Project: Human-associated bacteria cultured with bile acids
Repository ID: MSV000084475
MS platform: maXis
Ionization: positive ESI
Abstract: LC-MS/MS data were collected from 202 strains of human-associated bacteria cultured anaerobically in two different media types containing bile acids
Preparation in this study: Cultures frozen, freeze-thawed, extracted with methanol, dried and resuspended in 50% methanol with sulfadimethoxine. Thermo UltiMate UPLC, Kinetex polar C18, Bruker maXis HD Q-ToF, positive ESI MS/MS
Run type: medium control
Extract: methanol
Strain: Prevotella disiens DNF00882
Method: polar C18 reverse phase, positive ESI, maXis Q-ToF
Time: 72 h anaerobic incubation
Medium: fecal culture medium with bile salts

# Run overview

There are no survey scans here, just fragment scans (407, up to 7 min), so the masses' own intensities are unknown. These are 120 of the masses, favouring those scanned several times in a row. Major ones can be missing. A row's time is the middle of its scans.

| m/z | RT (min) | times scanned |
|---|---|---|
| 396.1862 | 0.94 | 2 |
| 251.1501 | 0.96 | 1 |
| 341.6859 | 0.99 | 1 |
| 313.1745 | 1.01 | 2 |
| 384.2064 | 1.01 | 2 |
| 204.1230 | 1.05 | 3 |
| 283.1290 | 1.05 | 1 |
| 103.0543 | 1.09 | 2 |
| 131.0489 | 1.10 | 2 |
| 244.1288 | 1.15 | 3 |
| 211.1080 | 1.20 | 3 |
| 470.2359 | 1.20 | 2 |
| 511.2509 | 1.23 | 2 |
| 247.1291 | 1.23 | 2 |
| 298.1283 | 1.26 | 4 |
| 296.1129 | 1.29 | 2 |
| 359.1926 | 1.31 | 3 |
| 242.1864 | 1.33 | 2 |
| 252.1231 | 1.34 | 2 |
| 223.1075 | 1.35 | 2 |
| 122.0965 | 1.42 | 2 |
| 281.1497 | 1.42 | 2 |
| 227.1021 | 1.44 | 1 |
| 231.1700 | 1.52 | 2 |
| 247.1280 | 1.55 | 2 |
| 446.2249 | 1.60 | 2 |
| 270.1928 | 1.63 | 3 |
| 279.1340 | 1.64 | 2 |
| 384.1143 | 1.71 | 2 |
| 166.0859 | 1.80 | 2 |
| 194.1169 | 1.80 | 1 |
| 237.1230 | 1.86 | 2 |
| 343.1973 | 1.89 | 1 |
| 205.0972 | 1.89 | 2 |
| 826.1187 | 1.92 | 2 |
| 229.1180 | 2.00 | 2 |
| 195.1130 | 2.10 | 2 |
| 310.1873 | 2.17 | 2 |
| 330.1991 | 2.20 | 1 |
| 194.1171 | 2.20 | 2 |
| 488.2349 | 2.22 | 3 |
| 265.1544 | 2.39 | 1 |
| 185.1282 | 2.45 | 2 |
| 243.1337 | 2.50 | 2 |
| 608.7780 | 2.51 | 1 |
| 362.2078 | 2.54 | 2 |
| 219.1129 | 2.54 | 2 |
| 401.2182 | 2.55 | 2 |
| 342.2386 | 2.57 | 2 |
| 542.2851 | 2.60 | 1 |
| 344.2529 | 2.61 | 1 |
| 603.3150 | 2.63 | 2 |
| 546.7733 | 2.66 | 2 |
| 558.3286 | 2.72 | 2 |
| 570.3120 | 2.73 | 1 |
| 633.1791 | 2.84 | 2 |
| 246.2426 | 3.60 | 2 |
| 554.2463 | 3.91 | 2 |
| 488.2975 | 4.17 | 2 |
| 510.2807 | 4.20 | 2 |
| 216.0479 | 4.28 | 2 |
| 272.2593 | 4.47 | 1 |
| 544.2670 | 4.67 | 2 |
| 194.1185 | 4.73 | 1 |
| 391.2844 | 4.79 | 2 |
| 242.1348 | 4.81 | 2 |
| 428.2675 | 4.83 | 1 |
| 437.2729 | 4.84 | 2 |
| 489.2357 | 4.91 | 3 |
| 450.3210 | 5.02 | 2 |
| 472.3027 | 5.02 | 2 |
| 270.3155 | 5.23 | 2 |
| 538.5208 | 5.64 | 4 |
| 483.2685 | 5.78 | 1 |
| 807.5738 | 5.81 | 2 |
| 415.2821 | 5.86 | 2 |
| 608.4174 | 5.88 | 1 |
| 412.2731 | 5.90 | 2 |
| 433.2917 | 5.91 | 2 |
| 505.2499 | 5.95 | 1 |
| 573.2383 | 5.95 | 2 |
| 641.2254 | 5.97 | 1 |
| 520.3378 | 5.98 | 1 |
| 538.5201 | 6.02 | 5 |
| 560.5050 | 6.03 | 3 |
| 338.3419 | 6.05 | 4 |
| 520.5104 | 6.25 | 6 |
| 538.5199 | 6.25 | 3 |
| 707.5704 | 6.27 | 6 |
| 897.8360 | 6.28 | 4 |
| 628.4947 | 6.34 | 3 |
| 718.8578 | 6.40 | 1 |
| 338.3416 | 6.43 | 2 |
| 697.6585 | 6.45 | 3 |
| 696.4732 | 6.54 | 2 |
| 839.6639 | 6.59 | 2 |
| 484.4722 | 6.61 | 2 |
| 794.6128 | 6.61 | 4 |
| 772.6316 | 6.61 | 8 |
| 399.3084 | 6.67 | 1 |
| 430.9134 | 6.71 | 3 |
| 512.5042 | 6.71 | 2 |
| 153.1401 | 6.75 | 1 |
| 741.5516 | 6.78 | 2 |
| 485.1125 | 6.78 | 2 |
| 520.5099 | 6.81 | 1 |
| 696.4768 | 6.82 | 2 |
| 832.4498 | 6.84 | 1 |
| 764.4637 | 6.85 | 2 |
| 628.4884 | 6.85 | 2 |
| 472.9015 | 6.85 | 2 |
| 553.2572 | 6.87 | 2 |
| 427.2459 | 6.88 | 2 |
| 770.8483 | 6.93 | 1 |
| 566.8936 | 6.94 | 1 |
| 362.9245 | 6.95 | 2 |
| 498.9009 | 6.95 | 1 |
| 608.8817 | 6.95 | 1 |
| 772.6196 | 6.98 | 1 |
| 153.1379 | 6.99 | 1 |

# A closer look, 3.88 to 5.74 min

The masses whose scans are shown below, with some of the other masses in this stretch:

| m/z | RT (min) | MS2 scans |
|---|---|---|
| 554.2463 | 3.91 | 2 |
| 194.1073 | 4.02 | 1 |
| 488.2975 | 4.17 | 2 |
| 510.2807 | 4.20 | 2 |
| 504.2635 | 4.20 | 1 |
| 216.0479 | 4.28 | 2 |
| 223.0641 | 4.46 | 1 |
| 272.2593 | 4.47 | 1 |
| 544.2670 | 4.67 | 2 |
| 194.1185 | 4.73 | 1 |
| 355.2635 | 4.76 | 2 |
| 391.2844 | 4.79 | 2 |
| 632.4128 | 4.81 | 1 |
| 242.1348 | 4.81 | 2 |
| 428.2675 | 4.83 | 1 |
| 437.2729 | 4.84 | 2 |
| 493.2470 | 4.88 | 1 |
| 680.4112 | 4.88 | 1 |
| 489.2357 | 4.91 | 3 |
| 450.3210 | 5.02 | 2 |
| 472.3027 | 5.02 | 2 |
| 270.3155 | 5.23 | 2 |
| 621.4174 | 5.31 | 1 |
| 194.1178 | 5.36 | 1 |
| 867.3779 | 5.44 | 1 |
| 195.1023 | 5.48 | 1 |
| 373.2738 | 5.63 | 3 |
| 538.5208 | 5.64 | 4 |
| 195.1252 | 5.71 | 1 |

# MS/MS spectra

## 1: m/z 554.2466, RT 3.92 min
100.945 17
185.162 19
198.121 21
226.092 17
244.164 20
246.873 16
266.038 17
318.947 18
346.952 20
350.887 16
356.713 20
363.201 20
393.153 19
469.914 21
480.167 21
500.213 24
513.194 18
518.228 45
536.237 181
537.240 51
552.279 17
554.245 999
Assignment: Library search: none. Formula candidates: C27H37N3NaO8+, score 0.18; C29H36N3O8+, score 0.10. Precursor loses H2O to 536.237, 3 H2O to 500.213.

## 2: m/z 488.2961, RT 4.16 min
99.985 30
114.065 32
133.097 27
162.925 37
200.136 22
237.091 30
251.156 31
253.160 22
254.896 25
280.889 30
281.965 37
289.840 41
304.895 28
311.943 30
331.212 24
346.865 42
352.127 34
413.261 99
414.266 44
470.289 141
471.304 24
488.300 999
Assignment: Composition C26H43NNaO6+; not identified further. A better scan would help confirm this.

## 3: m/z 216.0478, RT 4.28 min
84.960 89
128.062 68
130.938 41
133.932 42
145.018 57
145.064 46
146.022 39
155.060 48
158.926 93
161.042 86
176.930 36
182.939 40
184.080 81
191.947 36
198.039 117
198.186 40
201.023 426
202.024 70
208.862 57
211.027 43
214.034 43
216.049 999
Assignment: Composition C12H10NOS+; not identified further. A better scan would help confirm this.

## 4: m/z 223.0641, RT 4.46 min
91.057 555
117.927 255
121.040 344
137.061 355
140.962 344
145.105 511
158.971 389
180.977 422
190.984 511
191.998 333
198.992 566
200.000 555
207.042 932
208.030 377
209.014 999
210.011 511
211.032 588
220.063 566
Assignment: Ion formula probably C9H19S3+. A better scan would help confirm this. Much of the strong signal is not assigned to this ion.

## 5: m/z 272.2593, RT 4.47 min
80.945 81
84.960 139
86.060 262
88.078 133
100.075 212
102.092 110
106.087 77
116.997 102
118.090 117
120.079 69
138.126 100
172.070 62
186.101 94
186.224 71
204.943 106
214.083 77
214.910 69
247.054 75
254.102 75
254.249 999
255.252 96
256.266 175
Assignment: Ion C16H34NO2+, likely [M+H]+ of C16H33NO2; structure open.
Fragment ions:
  254.249 = C16H32NO+ (H2O lost)
  106.087 = C4H12NO2+
  102.092 = C5H12NO+
  100.075 = C5H10NO+
  86.060 = C4H8NO+

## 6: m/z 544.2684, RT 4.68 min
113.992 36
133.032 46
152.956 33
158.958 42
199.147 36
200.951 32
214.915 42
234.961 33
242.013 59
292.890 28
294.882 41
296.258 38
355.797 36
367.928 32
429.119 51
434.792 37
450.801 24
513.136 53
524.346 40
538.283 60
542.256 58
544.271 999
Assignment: Ion formula probably C31H39NNaO6+. A better scan would help confirm this.

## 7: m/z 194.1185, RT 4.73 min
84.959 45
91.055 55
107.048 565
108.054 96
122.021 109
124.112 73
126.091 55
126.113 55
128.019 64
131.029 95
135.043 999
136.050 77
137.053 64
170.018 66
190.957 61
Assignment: Composition C11H16NO2+; not identified further. A better scan would help confirm this.

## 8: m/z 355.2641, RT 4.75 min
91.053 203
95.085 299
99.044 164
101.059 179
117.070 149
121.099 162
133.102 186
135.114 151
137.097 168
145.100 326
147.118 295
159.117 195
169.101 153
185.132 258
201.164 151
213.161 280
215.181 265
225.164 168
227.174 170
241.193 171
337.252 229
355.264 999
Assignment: Composition C24H35O2+; not identified further.

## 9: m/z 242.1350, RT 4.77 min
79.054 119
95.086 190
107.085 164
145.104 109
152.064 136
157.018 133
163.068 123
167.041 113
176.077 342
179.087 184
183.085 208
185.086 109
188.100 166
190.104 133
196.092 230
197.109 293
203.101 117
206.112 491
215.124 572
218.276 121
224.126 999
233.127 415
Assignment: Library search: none. No formula scored well. Precursor loses H2O to 224.126, HCN to 215.124.

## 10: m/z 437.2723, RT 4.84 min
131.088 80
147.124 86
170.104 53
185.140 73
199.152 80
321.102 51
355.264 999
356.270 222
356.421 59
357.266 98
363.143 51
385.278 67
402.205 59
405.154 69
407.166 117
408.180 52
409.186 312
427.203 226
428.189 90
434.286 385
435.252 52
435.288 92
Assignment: Ion formula probably C25H41O4S+.

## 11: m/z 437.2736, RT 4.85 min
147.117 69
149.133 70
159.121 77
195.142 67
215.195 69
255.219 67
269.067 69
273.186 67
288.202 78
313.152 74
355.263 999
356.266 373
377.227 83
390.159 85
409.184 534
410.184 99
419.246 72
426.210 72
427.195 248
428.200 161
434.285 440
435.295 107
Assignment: Ion formula probably C25H41O4S+. A better scan would help confirm this. Much of the strong signal is not assigned to this ion.

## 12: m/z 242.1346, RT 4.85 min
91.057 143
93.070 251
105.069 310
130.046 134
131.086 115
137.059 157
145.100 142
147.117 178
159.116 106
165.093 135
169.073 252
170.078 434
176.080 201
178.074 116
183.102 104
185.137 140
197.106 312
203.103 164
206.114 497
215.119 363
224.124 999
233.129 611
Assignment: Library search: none. No formula scored well. Precursor loses H2O to 224.124, 2 H2O to 206.114.

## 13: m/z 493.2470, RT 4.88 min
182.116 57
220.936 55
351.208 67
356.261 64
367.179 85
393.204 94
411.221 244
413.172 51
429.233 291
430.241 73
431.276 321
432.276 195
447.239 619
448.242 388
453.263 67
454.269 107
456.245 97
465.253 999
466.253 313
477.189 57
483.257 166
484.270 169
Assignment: Ion formula probably C27H33N4O5+. A better scan would help confirm this. Much of the strong signal is not assigned to this ion.

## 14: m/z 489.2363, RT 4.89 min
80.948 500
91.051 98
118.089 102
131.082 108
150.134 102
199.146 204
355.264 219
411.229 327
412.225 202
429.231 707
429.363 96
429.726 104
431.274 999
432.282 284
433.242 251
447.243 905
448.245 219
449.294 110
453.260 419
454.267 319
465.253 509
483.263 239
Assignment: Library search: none. No formula scored well. Precursor loses HCl to 453.260.

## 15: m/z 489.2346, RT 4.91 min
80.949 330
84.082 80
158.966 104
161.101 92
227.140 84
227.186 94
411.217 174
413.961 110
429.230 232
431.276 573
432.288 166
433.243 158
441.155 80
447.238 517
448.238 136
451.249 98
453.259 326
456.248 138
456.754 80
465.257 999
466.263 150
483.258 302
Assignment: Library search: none. No formula scored well. Precursor loses HCl to 453.259.

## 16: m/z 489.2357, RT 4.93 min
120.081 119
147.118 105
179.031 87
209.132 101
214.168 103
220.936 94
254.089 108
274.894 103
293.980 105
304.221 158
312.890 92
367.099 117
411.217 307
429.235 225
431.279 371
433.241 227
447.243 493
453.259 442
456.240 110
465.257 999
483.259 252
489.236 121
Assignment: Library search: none. No formula scored well. Precursor loses HCl to 453.259. Low-mass fragments fit 120.081 C8H10N+.

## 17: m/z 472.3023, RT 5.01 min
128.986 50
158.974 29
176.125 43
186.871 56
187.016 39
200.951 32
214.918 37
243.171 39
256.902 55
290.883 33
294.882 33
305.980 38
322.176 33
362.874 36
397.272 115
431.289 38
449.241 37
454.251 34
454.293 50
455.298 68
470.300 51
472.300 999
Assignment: Tentatively glycodeoxycholic acid, CC(CCC(=O)NCC(=O)O)C1CCC2C3CCC4CC(O)CCC4(C)C3CC(O)C12C or a related isomer (C26H43NO5, [M+Na]+).

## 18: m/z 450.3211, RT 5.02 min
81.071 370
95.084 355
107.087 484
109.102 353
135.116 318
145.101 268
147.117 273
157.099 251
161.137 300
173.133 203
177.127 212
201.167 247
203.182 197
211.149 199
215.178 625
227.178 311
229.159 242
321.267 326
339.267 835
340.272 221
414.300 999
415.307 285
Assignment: Comes out with scan 17, and the two masses fit one molecule, C26H43NO5, as [M+Na]+ there and [M+H]+ here. The ion is then C26H44NO5+.
Fragment ions:
  415.307 = C26H41NO3+•
  414.300 = C26H40NO3+ (2 H2O lost)
  339.267 = C24H35O+
  321.267 = C20H35NO2+•
  229.159 = C16H21O+
  215.178 = C16H23+
  211.149 = C16H19+
  177.127 = C12H17O+
  173.133 = C13H17+
  147.117 = C11H15+
  145.101 = C11H13+
  109.102 = C8H13+
  81.071 = C6H9+

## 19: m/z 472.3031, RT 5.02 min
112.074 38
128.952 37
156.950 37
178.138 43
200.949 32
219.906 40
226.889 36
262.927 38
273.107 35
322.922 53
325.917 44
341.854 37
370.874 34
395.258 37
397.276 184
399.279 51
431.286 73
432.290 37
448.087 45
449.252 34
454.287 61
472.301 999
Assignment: Ion formula probably C26H43NNaO5+.

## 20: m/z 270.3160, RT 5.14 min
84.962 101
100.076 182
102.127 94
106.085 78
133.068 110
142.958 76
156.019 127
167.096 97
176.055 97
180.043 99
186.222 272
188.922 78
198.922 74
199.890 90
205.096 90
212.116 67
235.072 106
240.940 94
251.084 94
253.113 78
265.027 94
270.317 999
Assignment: Ion formula probably C18H40N+.

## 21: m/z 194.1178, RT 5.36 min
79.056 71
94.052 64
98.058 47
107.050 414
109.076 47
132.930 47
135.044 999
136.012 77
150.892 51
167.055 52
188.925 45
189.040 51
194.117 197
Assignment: Composition C11H16NO2+; not identified further. A better scan would help confirm this.
Fragment ions:
  194.117 = C11H16NO2+ precursor
  135.044 = C8H7O2+ (C3H9N lost)
  107.050 = C7H7O+ (C4H9NO lost)

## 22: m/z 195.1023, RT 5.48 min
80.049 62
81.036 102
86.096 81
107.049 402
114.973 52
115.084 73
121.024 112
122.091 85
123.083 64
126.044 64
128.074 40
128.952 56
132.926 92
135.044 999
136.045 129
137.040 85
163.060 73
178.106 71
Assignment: Ion C11H15O3+, likely [M+H]+ of C11H14O3; structure open. A better scan would help confirm this.
Fragment ions:
  135.044 = C8H7O2+ (C3H8O lost)
  107.049 = C7H7O+ (C4H8O2 lost)

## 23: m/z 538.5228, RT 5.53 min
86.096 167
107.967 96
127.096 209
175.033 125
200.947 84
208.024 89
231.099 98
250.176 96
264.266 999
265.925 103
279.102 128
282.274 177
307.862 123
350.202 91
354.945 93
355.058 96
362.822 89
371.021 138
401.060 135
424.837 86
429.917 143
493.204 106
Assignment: Ion formula probably C34H68NO3+. A better scan would help confirm this.

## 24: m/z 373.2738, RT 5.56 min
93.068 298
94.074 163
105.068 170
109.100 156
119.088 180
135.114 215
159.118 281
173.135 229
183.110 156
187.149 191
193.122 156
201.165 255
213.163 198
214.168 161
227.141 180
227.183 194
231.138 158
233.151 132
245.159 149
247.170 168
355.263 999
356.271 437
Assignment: Composition C24H37O3+; not identified further. Much of the strong signal is not assigned to this ion.

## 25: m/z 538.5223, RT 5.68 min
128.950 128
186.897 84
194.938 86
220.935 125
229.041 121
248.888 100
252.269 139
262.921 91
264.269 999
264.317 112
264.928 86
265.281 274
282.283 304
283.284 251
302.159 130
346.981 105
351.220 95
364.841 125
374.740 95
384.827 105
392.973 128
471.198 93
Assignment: A weak lead: Cer 34:1;O2, C34H67NO3, [M+H]+. Much of the strong signal is not assigned to this ion.

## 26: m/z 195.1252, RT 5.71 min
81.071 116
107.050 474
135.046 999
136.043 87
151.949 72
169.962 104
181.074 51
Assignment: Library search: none. No formula scored well.

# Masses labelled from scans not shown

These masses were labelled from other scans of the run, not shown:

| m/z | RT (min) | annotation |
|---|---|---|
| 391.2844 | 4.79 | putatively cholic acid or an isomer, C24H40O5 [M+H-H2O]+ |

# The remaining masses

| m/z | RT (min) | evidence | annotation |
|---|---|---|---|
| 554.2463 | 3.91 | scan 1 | not assigned |
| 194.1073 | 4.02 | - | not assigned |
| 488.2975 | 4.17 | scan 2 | probably C26H43NNaO6+ |
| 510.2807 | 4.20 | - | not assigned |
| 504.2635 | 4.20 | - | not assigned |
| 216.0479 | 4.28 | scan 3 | probably C12H10NOS+ |
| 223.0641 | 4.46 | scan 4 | tentatively C9H19S3+ (the spectrum may be mixed) |
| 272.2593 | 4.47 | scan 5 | probably C16H33NO2 [M+H]+ |
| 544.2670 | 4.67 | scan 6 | tentatively C31H39NNaO6+ |
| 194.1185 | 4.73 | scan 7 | probably C11H16NO2+ |
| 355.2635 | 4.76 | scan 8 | probably C24H35O2+ |
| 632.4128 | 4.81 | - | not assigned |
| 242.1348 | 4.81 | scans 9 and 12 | not assigned |
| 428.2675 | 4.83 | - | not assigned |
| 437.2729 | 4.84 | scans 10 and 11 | tentatively C25H41O4S+ |
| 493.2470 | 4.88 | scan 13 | tentatively C27H33N4O5+ (the spectrum may be mixed) |
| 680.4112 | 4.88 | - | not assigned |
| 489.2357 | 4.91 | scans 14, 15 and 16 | not assigned |
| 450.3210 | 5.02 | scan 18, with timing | probably [M+H]+ of the molecule that gives 472.3027 (tentatively glycodeoxycholic acid or an isomer) |
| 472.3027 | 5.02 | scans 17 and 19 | tentatively glycodeoxycholic acid or an isomer, C26H43NO5 [M+Na]+ |
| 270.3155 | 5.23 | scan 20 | tentatively C18H40N+ |
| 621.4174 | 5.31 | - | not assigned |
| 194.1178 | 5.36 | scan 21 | probably C11H16NO2+ |
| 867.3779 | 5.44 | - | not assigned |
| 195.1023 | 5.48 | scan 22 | probably C11H14O3 [M+H]+ |
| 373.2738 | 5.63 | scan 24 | probably C24H37O3+ (the spectrum may be mixed) |
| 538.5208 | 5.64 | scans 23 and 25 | tentatively Cer 34:1;O2, C34H67NO3 [M+H]+ (the spectrum may be mixed) |
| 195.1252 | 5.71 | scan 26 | not assigned |

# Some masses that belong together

- At 5.02 min, 2 masses probably come from one molecule, tentatively glycodeoxycholic acid or an isomer (C26H43NO5): 472.3027 [M+Na]+ and 450.3210 [M+H]+.